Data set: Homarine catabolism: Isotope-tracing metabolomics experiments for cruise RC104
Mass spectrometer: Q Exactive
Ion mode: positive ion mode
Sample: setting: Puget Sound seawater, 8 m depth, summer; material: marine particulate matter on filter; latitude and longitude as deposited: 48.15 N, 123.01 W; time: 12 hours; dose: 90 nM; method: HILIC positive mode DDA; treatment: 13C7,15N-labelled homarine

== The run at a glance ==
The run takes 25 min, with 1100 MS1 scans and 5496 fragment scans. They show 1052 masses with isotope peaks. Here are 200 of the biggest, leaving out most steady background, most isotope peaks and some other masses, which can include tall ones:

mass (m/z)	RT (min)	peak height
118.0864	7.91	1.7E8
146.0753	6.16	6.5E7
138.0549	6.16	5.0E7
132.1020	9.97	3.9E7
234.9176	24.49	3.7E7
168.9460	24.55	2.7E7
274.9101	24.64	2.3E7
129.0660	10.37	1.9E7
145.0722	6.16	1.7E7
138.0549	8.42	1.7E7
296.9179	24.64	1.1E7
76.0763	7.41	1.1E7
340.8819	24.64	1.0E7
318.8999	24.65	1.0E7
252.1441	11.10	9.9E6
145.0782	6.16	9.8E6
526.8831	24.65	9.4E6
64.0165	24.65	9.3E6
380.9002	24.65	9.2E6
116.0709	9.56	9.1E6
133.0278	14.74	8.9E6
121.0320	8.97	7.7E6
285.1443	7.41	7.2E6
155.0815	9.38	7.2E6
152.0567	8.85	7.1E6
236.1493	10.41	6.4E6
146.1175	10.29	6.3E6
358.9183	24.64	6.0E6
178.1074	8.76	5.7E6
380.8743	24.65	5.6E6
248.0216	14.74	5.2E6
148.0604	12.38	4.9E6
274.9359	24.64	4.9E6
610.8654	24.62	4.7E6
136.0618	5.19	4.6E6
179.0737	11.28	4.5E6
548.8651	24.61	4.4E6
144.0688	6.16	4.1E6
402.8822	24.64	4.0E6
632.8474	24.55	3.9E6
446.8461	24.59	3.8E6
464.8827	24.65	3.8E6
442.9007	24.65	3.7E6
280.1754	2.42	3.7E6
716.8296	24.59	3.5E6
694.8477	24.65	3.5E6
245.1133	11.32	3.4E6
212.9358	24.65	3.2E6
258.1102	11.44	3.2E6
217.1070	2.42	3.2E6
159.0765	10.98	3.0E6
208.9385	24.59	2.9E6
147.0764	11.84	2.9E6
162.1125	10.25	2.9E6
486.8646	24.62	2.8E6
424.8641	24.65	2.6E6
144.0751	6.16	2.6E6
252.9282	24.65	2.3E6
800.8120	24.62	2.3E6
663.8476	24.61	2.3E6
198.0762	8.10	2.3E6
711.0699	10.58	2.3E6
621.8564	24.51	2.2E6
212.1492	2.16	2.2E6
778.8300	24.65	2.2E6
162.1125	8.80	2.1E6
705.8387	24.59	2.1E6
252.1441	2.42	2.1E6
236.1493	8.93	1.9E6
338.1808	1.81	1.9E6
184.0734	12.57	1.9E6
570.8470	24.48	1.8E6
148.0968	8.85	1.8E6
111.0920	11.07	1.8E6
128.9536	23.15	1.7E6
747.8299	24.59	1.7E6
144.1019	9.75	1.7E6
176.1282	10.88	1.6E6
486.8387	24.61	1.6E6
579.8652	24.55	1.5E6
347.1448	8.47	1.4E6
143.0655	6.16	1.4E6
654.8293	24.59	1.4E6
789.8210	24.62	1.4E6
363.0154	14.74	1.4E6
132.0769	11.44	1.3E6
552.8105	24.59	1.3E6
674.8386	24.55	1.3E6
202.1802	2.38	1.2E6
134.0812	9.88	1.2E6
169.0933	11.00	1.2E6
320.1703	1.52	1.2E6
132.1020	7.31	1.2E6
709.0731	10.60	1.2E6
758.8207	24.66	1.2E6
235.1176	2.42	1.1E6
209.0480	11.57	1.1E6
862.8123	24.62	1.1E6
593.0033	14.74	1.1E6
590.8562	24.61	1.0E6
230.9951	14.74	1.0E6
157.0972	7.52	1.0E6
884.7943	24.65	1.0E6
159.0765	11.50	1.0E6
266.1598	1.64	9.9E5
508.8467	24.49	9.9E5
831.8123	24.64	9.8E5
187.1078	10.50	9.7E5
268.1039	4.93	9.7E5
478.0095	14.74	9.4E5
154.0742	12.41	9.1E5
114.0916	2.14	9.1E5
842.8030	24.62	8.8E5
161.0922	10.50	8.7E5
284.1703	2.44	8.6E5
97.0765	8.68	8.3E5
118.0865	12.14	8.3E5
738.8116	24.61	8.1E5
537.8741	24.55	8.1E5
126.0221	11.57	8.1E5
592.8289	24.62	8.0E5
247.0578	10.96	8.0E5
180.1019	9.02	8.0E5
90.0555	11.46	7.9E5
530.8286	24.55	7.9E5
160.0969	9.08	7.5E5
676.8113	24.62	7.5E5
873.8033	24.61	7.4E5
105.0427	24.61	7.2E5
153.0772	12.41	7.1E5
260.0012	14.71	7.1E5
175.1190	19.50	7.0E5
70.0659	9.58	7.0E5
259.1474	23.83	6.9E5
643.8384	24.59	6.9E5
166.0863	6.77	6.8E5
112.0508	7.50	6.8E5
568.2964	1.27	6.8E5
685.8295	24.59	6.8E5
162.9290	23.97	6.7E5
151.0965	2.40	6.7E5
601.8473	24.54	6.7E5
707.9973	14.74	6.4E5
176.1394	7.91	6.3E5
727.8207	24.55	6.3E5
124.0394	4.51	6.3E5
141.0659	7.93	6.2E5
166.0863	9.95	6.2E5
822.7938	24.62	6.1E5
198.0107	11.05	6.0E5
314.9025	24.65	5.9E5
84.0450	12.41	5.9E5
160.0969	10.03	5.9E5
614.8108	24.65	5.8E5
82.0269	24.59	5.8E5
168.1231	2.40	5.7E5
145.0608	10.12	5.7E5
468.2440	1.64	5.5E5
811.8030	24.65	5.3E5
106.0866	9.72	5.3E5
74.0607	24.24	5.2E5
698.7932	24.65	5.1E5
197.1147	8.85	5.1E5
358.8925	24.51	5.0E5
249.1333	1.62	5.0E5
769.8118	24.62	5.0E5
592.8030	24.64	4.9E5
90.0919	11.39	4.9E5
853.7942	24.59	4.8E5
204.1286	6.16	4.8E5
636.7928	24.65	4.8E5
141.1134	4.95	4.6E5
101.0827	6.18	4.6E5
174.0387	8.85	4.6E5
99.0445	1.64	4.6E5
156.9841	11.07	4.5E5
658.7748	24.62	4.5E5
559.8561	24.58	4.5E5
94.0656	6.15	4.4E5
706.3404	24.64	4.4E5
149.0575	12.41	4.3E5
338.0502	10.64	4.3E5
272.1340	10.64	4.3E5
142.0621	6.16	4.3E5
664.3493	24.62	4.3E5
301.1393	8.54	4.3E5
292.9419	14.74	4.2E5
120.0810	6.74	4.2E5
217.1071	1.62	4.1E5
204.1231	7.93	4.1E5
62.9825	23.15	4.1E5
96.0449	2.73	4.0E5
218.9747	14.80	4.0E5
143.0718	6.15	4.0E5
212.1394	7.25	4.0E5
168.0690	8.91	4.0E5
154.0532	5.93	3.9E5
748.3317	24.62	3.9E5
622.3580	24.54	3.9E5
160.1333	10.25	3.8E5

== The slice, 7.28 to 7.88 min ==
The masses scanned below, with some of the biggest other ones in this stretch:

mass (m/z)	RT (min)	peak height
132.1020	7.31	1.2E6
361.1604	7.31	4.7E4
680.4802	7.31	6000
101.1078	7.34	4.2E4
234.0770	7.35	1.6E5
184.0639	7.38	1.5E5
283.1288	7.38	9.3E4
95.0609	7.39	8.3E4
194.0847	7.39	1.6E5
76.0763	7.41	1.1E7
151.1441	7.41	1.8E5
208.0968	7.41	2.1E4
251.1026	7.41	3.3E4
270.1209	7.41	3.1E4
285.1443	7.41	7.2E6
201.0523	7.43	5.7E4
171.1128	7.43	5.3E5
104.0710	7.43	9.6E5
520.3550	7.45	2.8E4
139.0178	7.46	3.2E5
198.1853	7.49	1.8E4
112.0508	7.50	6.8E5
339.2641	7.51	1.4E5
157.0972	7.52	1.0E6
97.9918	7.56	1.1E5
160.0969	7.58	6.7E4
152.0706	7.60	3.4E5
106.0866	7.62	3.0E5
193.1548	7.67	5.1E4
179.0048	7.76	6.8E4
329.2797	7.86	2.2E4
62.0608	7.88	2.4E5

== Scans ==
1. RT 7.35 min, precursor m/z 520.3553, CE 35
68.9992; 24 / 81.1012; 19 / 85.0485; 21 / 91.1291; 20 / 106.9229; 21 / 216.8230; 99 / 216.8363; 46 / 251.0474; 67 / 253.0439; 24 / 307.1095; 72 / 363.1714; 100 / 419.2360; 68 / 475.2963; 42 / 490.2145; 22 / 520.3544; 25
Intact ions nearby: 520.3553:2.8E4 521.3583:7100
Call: Tentative composition C30H51NO4P+. A better scan would help confirm this.

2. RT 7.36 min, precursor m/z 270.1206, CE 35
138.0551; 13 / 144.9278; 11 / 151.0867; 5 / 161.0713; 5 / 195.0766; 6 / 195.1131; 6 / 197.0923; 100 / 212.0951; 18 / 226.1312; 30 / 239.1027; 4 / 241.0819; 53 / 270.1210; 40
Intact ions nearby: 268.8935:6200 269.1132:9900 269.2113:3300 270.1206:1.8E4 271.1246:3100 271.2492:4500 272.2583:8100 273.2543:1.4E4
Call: Neutral losses: CO2 to 226.1312. Small ions: 138.0551 C7H8NO2+.

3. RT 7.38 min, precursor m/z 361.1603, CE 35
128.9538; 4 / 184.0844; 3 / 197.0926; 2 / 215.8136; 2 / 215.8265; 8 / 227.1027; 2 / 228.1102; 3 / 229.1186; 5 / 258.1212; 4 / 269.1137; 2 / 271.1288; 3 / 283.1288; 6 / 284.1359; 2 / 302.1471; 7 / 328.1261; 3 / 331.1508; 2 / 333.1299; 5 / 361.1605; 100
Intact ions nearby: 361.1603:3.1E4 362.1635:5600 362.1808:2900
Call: Tentative composition C15H25N2O8+.

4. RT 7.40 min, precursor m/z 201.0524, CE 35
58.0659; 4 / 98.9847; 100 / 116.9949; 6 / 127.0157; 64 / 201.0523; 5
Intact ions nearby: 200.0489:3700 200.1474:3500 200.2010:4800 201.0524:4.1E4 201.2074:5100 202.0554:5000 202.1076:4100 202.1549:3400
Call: Likely formula C5H13O6P ([M+H]+, ion C5H14O6P+). Estimated probability 0.99.
Fragment ions:
- 201.0523 C5H14O6P+ precursor
- 127.0157 C2H8O4P+ loss of C3H6O2
- 116.9949 H6O5P+ loss of C5H8O
- 98.9847 H4O4P+ loss of C5H10O2
Chance of each structure for C5H13O6P [M+H]+:
- 2,3-dihydroxypropyl ethyl hydrogen phosphate, CCOP(=O)(O)OCC(O)CO (39%)
- 1,3-dihydroxypropan-2-yl ethyl hydrogen phosphate, CCOP(=O)(O)OC(CO)CO (19%)
- other (42%)

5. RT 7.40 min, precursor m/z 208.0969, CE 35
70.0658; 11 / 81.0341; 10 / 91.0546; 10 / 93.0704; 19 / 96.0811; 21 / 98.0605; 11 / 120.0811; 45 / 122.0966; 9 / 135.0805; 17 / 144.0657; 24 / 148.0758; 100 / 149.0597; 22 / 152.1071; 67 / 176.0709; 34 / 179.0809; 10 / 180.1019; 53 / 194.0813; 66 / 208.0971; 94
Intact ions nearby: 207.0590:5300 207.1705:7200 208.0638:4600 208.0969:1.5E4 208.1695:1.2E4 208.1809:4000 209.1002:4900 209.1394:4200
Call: Neutral losses: CO to 180.1019, CH4O to 176.0709, C2H4O2 to 148.0758. Small ions: 152.1071 C9H14NO+, 148.0758 C9H10NO+, 135.0805 C9H11O+, 122.0966 C8H12N+, 120.0811 C8H10N+, 98.0605 C5H8NO+, 96.0811 C6H10N+, 93.0704 C7H9+, 91.0546 C7H7+, 81.0341 C5H5O+, 70.0658 C4H8N+. Possible markers: 120.0811 (phenylalanine immonium). The spectrum may be mixed.

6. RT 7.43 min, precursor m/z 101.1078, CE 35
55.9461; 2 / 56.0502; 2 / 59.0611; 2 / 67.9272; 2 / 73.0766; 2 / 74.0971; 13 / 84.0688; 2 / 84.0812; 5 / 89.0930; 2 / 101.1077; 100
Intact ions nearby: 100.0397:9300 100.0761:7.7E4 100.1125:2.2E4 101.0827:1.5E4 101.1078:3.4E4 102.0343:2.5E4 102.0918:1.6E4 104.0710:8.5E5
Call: Likely formula C5H12N2 ([M+H]+, ion C5H13N2+). A better scan would help confirm this. Estimated probability 0.90.
Fragment ions:
- 101.1077 C5H13N2+ precursor
- 84.0812 C5H10N+ loss of NH3
- 74.0971 C4H12N+ loss of HCN
- 73.0766 C3H9N2+ loss of C2H4
- 59.0611 C2H7N2+ loss of C3H6
- 56.0502 C3H6N+ loss of C2H7N

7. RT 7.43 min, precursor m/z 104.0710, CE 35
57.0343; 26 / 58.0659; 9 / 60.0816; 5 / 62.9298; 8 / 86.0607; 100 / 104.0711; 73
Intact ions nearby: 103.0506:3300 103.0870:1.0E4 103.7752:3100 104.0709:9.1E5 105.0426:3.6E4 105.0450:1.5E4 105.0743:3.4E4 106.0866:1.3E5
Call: Likely 3-aminoisobutanoic acid, CC(CN)C(=O)O (C4H9NO2, [M+H]+). Estimated probability 0.79.
Fragment ions:
- 104.0711 C4H10NO2+ precursor
- 86.0607 C4H8NO+ loss of H2O
- 60.0816 C3H10N+ loss of CO2
- 58.0659 C3H8N+ loss of CH2O2
- 57.0343 C3H5O+ loss of CH5NO
Chance of each structure for C4H9NO2 [M+H]+:
- 3-aminoisobutanoic acid, CC(CN)C(=O)O (79%)
- other (21%)

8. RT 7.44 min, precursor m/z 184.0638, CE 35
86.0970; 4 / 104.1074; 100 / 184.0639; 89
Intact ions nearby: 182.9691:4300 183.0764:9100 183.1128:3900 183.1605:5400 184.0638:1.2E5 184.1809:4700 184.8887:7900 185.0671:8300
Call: Likely choline sulfate, C[N+](C)(C)CCOS(=O)(=O)[O-] (C5H13NO4S, [M+H]+). Estimated probability 0.82.
Fragment ions:
- 184.0639 C5H14NO4S+ precursor
- 104.1074 C5H14NO+ choline
- 86.0970 C5H12N+ loss of H2O4S
Chance of each structure for C5H13NO4S [M+H]+:
- choline sulfate, C[N+](C)(C)CCOS(=O)(=O)[O-] (82%)
- other (18%)

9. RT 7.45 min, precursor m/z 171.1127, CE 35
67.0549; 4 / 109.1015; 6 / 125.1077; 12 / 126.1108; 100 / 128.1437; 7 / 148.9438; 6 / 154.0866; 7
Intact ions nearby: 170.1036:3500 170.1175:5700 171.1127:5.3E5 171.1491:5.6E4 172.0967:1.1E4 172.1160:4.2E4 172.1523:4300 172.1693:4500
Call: Ion formula C8H15N2O2+; adduct and structure open. Some main peaks are unassigned, so the spectrum may be mixed.

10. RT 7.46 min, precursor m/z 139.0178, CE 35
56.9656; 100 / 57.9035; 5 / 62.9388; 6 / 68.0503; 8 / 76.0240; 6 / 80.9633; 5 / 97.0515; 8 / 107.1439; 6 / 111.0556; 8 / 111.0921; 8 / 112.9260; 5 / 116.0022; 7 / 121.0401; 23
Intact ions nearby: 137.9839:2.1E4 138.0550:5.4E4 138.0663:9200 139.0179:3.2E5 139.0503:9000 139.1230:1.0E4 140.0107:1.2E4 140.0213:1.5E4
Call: Probably not a sample metabolite as such: calcium adduct ion, CaC4H7N2O+. A better scan would help confirm this. Estimated probability 0.90.

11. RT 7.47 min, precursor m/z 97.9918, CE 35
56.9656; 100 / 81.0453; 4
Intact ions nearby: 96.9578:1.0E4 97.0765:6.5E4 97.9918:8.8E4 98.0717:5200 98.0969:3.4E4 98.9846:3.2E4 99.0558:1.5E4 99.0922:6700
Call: Likely inorganic or metal-containing ion. Estimated probability 0.80.

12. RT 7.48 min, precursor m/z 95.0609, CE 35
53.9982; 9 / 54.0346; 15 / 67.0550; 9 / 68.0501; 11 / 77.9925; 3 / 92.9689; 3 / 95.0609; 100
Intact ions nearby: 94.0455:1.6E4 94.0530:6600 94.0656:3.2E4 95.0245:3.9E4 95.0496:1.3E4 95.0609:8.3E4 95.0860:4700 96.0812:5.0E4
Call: Ion formula C5H7N2+; adduct and structure open. Estimated probability 0.94.
Fragment ions:
- 95.0609 C5H7N2+ precursor
- 68.0501 C4H6N+ loss of HCN
- 54.0346 C3H4N+ loss of C2H3N

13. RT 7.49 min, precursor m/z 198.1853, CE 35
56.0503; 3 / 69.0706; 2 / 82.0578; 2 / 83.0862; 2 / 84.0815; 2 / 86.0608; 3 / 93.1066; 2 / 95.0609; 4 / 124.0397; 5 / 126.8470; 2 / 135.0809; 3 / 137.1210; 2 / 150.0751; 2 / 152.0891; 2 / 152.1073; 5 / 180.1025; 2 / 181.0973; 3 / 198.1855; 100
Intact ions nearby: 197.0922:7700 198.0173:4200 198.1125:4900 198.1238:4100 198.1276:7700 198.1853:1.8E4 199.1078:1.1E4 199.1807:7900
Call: Tentative composition C12H24NO+. The spectrum may be mixed.

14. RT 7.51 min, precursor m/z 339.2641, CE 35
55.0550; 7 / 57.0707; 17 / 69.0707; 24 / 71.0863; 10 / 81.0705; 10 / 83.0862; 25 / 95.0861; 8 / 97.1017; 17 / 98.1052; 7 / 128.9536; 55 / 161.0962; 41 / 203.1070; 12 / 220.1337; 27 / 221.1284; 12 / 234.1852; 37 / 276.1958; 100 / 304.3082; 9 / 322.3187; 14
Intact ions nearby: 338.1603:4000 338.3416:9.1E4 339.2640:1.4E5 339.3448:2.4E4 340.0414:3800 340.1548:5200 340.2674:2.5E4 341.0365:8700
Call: Small ions: 161.0962 C11H13O+, 97.1017 C7H13+, 95.0861 C7H11+, 83.0862 C6H11+, 81.0705 C6H9+.

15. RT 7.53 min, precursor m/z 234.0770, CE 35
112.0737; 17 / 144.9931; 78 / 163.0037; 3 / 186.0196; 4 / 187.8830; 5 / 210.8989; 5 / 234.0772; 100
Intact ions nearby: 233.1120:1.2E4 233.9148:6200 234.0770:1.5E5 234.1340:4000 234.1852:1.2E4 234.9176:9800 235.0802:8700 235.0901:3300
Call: Tentatively C[N+](C)(CCO)CCCS(=O)(=O)[O-] (C7H17NO4S, [M+Na]+). Estimated probability 0.54. Class: Organic sulfonic acids and derivatives.
Fragment ions:
- 234.0772 C7H17NNaO4S+ precursor
- 163.0037 C3H8NaO4S+ loss of C4H9N
- 144.9931 C3H6NaO3S+ loss of C4H11NO
- 112.0737 C4H11NNaO+ loss of C3H6O3S
Chance of each structure for C7H17NO4S [M+Na]+:
- C[N+](C)(CCO)CCCS(=O)(=O)[O-] (54%)
- other (46%)

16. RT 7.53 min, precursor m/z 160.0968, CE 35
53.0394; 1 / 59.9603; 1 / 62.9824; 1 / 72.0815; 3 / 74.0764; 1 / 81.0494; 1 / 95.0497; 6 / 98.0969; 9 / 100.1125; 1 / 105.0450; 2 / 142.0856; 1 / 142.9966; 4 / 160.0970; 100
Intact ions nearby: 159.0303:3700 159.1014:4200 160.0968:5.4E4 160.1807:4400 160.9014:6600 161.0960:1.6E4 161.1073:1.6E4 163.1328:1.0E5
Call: Likely formula C7H13NO3 ([M+H]+, ion C7H14NO3+). Estimated probability 0.87.
Fragment ions:
- 160.0970 C7H14NO3+ precursor
- 98.0969 C6H12N+ loss of CH2O3
- 95.0497 C6H7O+
- 72.0815 C4H10N+ loss of C3H4O3
- 53.0394 C4H5+ loss of C3H9NO3
Chance of each structure for C7H13NO3 [M+H]+:
- Betonicine, C[N+]1(C)CC(O)CC1C(=O)[O-] (18%)
- 3-hydroxy-1,1-dimethylpyrrolidin-1-ium-2-carboxylate, C[N+]1(C)CCC(O)C1C(=O)[O-] (3%)
- other (79%)

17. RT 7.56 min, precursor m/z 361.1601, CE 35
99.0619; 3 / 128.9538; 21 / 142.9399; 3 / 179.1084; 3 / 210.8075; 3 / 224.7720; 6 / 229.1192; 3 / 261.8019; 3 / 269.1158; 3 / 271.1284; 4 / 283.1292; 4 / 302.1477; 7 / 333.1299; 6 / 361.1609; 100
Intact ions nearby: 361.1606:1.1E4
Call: Neutral losses: C2H4 to 333.1299, C5H8O4 to 229.1192.

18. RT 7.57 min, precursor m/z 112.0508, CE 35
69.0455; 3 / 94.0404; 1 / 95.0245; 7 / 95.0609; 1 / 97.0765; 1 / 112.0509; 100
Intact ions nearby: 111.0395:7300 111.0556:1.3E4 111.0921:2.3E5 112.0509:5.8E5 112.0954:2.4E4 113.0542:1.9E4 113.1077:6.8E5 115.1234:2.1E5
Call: Likely Cytosine, N=c1ccnc(O)[nH]1 (C4H5N3O, [M+H]+). Estimated probability 0.75.
Fragment ions:
- 112.0509 C4H6N3O+ precursor
- 95.0245 C4H3N2O+ loss of NH3
- 94.0404 C4H4N3+ loss of H2O
- 69.0455 C3H5N2+ loss of HNCO
Chance of each structure for C4H5N3O [M+H]+:
- Cytosine, N=c1ccnc(O)[nH]1 (75%)
- other (25%)

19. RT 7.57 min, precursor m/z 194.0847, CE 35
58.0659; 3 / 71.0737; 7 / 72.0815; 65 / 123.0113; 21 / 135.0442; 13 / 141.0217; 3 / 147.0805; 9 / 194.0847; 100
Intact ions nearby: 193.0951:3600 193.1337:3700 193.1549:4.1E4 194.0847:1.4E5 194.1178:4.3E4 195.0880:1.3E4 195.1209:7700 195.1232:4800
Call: Tentative composition C7H16NO3S+. Estimated probability 0.77.
Fragment ions:
- 194.0847 C7H16NO3S+ precursor
- 123.0113 C3H7O3S+ loss of C4H9N
- 72.0815 C4H10N+ loss of C3H6O3S
- 58.0659 C3H8N+ loss of C4H8O3S

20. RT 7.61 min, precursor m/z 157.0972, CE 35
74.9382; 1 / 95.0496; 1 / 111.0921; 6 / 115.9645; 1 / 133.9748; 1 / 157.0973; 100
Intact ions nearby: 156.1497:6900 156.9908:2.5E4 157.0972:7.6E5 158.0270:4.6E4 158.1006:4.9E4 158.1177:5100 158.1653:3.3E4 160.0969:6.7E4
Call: Likely formula C7H12N2O2 ([M+H]+, ion C7H13N2O2+). Estimated probability 0.84.
Fragment ions:
- 157.0973 C7H13N2O2+ precursor
- 111.0921 C6H11N2+ loss of CH2O2
- 95.0496 C6H7O+ loss of CH6N2O
Chance of each structure for C7H12N2O2 [M+H]+:
- 2-ethyl-1,4,5,6-tetrahydropyrimidine-6-carboxylic acid, CCC1=NCCC(C(=O)O)N1 (9%)
- 4-Homoectoine, CC1=NCCCC(C(=O)O)N1 (7%)
- 2-(3,4-dihydro-2H-pyrrol-5-ylamino)propanoic acid, CC(NC1=NCCC1)C(=O)O (5%)
- other (79%)

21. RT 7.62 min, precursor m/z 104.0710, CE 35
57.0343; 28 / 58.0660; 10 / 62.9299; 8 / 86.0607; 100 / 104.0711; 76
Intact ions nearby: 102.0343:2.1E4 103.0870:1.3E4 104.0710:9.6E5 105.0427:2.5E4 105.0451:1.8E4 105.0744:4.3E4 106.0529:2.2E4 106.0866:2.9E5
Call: Likely 3-aminoisobutanoic acid, CC(CN)C(=O)O (C4H9NO2, [M+H]+). Estimated probability 0.80.
Fragment ions:
- 104.0711 C4H10NO2+ precursor
- 86.0607 C4H8NO+ loss of H2O
- 58.0660 C3H8N+ loss of CH2O2
- 57.0343 C3H5O+ loss of CH5NO
Chance of each structure for C4H9NO2 [M+H]+:
- 3-aminoisobutanoic acid, CC(CN)C(=O)O (80%)
- other (20%)

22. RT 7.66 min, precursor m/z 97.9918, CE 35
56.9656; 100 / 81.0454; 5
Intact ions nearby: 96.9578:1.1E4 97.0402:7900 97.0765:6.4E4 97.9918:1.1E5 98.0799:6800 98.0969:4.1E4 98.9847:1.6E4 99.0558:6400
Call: Likely inorganic or metal-containing ion. Estimated probability 0.80.

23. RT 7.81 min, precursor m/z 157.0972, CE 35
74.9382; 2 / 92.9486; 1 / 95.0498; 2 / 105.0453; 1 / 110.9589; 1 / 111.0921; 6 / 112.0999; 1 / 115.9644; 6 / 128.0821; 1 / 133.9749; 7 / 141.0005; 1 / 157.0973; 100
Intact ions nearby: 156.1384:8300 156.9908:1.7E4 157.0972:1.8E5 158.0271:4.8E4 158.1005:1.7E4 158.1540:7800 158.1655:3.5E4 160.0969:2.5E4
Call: Likely formula C7H12N2O2 ([M+H]+, ion C7H13N2O2+).

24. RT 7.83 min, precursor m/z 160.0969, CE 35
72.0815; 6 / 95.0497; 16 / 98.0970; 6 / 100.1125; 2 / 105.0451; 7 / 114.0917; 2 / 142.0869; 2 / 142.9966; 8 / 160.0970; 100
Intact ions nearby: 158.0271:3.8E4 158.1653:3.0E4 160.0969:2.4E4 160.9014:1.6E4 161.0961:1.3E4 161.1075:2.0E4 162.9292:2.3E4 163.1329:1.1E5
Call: Likely formula C7H13NO3 ([M+H]+, ion C7H14NO3+). Estimated probability 0.87.
Fragment ions:
- 160.0970 C7H14NO3+ precursor
- 142.0869 C7H12NO2+ loss of H2O
- 114.0917 C6H12NO+ loss of CH2O2
- 98.0970 C6H12N+ loss of CH2O3
- 95.0497 C6H7O+
- 72.0815 C4H10N+ loss of C3H4O3
Chance of each structure for C7H13NO3 [M+H]+:
- Betonicine, C[N+]1(C)CC(O)CC1C(=O)[O-] (18%)
- 3-hydroxy-1,1-dimethylpyrrolidin-1-ium-2-carboxylate, C[N+]1(C)CCC(O)C1C(=O)[O-] (3%)
- other (79%)

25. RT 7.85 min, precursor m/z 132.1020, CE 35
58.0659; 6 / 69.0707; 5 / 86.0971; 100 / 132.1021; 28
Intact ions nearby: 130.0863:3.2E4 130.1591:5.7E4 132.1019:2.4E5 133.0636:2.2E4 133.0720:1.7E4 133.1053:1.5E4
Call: Tentatively Isoleucine, CCC(C)C(N)C(=O)O or a related isomer (C6H13NO2, [M+H]+). Estimated probability 0.53. Class: Carboxylic acids and derivatives.
Fragment ions:
- 132.1021 C6H14NO2+ precursor
- 86.0971 C5H12N+ loss of CH2O2
- 69.0707 C5H9+ loss of CH5NO2
- 58.0659 C3H8N+ loss of C3H6O2

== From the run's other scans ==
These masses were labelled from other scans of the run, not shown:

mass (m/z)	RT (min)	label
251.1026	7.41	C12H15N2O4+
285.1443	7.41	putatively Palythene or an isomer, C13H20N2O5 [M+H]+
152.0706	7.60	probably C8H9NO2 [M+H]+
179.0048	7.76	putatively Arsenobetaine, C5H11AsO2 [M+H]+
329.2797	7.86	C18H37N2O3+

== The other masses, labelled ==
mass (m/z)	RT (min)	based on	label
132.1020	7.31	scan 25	tentatively Isoleucine or an isomer, C6H13NO2 [M+H]+
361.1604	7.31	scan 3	tentatively C15H25N2O8+
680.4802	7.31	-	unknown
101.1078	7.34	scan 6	probably C5H12N2 [M+H]+
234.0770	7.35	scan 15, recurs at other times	tentatively C[N+](C)(CCO)CCCS(=O)(=O)[O-], C7H17NO4S [M+Na]+, usually a lab contaminant (perhaps background, or a peak's tail)
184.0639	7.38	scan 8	likely choline sulfate, C5H13NO4S [M+H]+
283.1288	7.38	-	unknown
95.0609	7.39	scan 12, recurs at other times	C5H7N2+ (perhaps background, or a peak's tail)
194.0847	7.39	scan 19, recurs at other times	tentatively C7H16NO3S+ (perhaps background, or a peak's tail)
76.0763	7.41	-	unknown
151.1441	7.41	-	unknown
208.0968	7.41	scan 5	unknown
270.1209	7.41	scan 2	unknown
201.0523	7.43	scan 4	probably C5H13O6P [M+H]+
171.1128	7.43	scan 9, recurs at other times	probably C8H15N2O2+ (the spectrum may be mixed) (perhaps background, or a peak's tail)
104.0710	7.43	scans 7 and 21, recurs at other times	likely 3-aminoisobutanoic acid, C4H9NO2 [M+H]+ (perhaps background, or a peak's tail)
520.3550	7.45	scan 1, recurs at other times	tentatively C30H51NO4P+ (perhaps background, or a peak's tail)
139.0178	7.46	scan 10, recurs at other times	probably a calcium adduct ion (perhaps background, or a peak's tail)
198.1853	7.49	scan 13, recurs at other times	tentatively C12H24NO+ (the spectrum may be mixed) (perhaps background, or a peak's tail)
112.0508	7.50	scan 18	likely Cytosine, C4H5N3O [M+H]+
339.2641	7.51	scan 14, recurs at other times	unknown (perhaps background, or a peak's tail)
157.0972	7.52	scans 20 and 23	probably C7H12N2O2 [M+H]+
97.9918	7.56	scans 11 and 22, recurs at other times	probably an inorganic or metal-containing ion (perhaps background, or a peak's tail)
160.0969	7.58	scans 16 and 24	probably C7H13NO3 [M+H]+
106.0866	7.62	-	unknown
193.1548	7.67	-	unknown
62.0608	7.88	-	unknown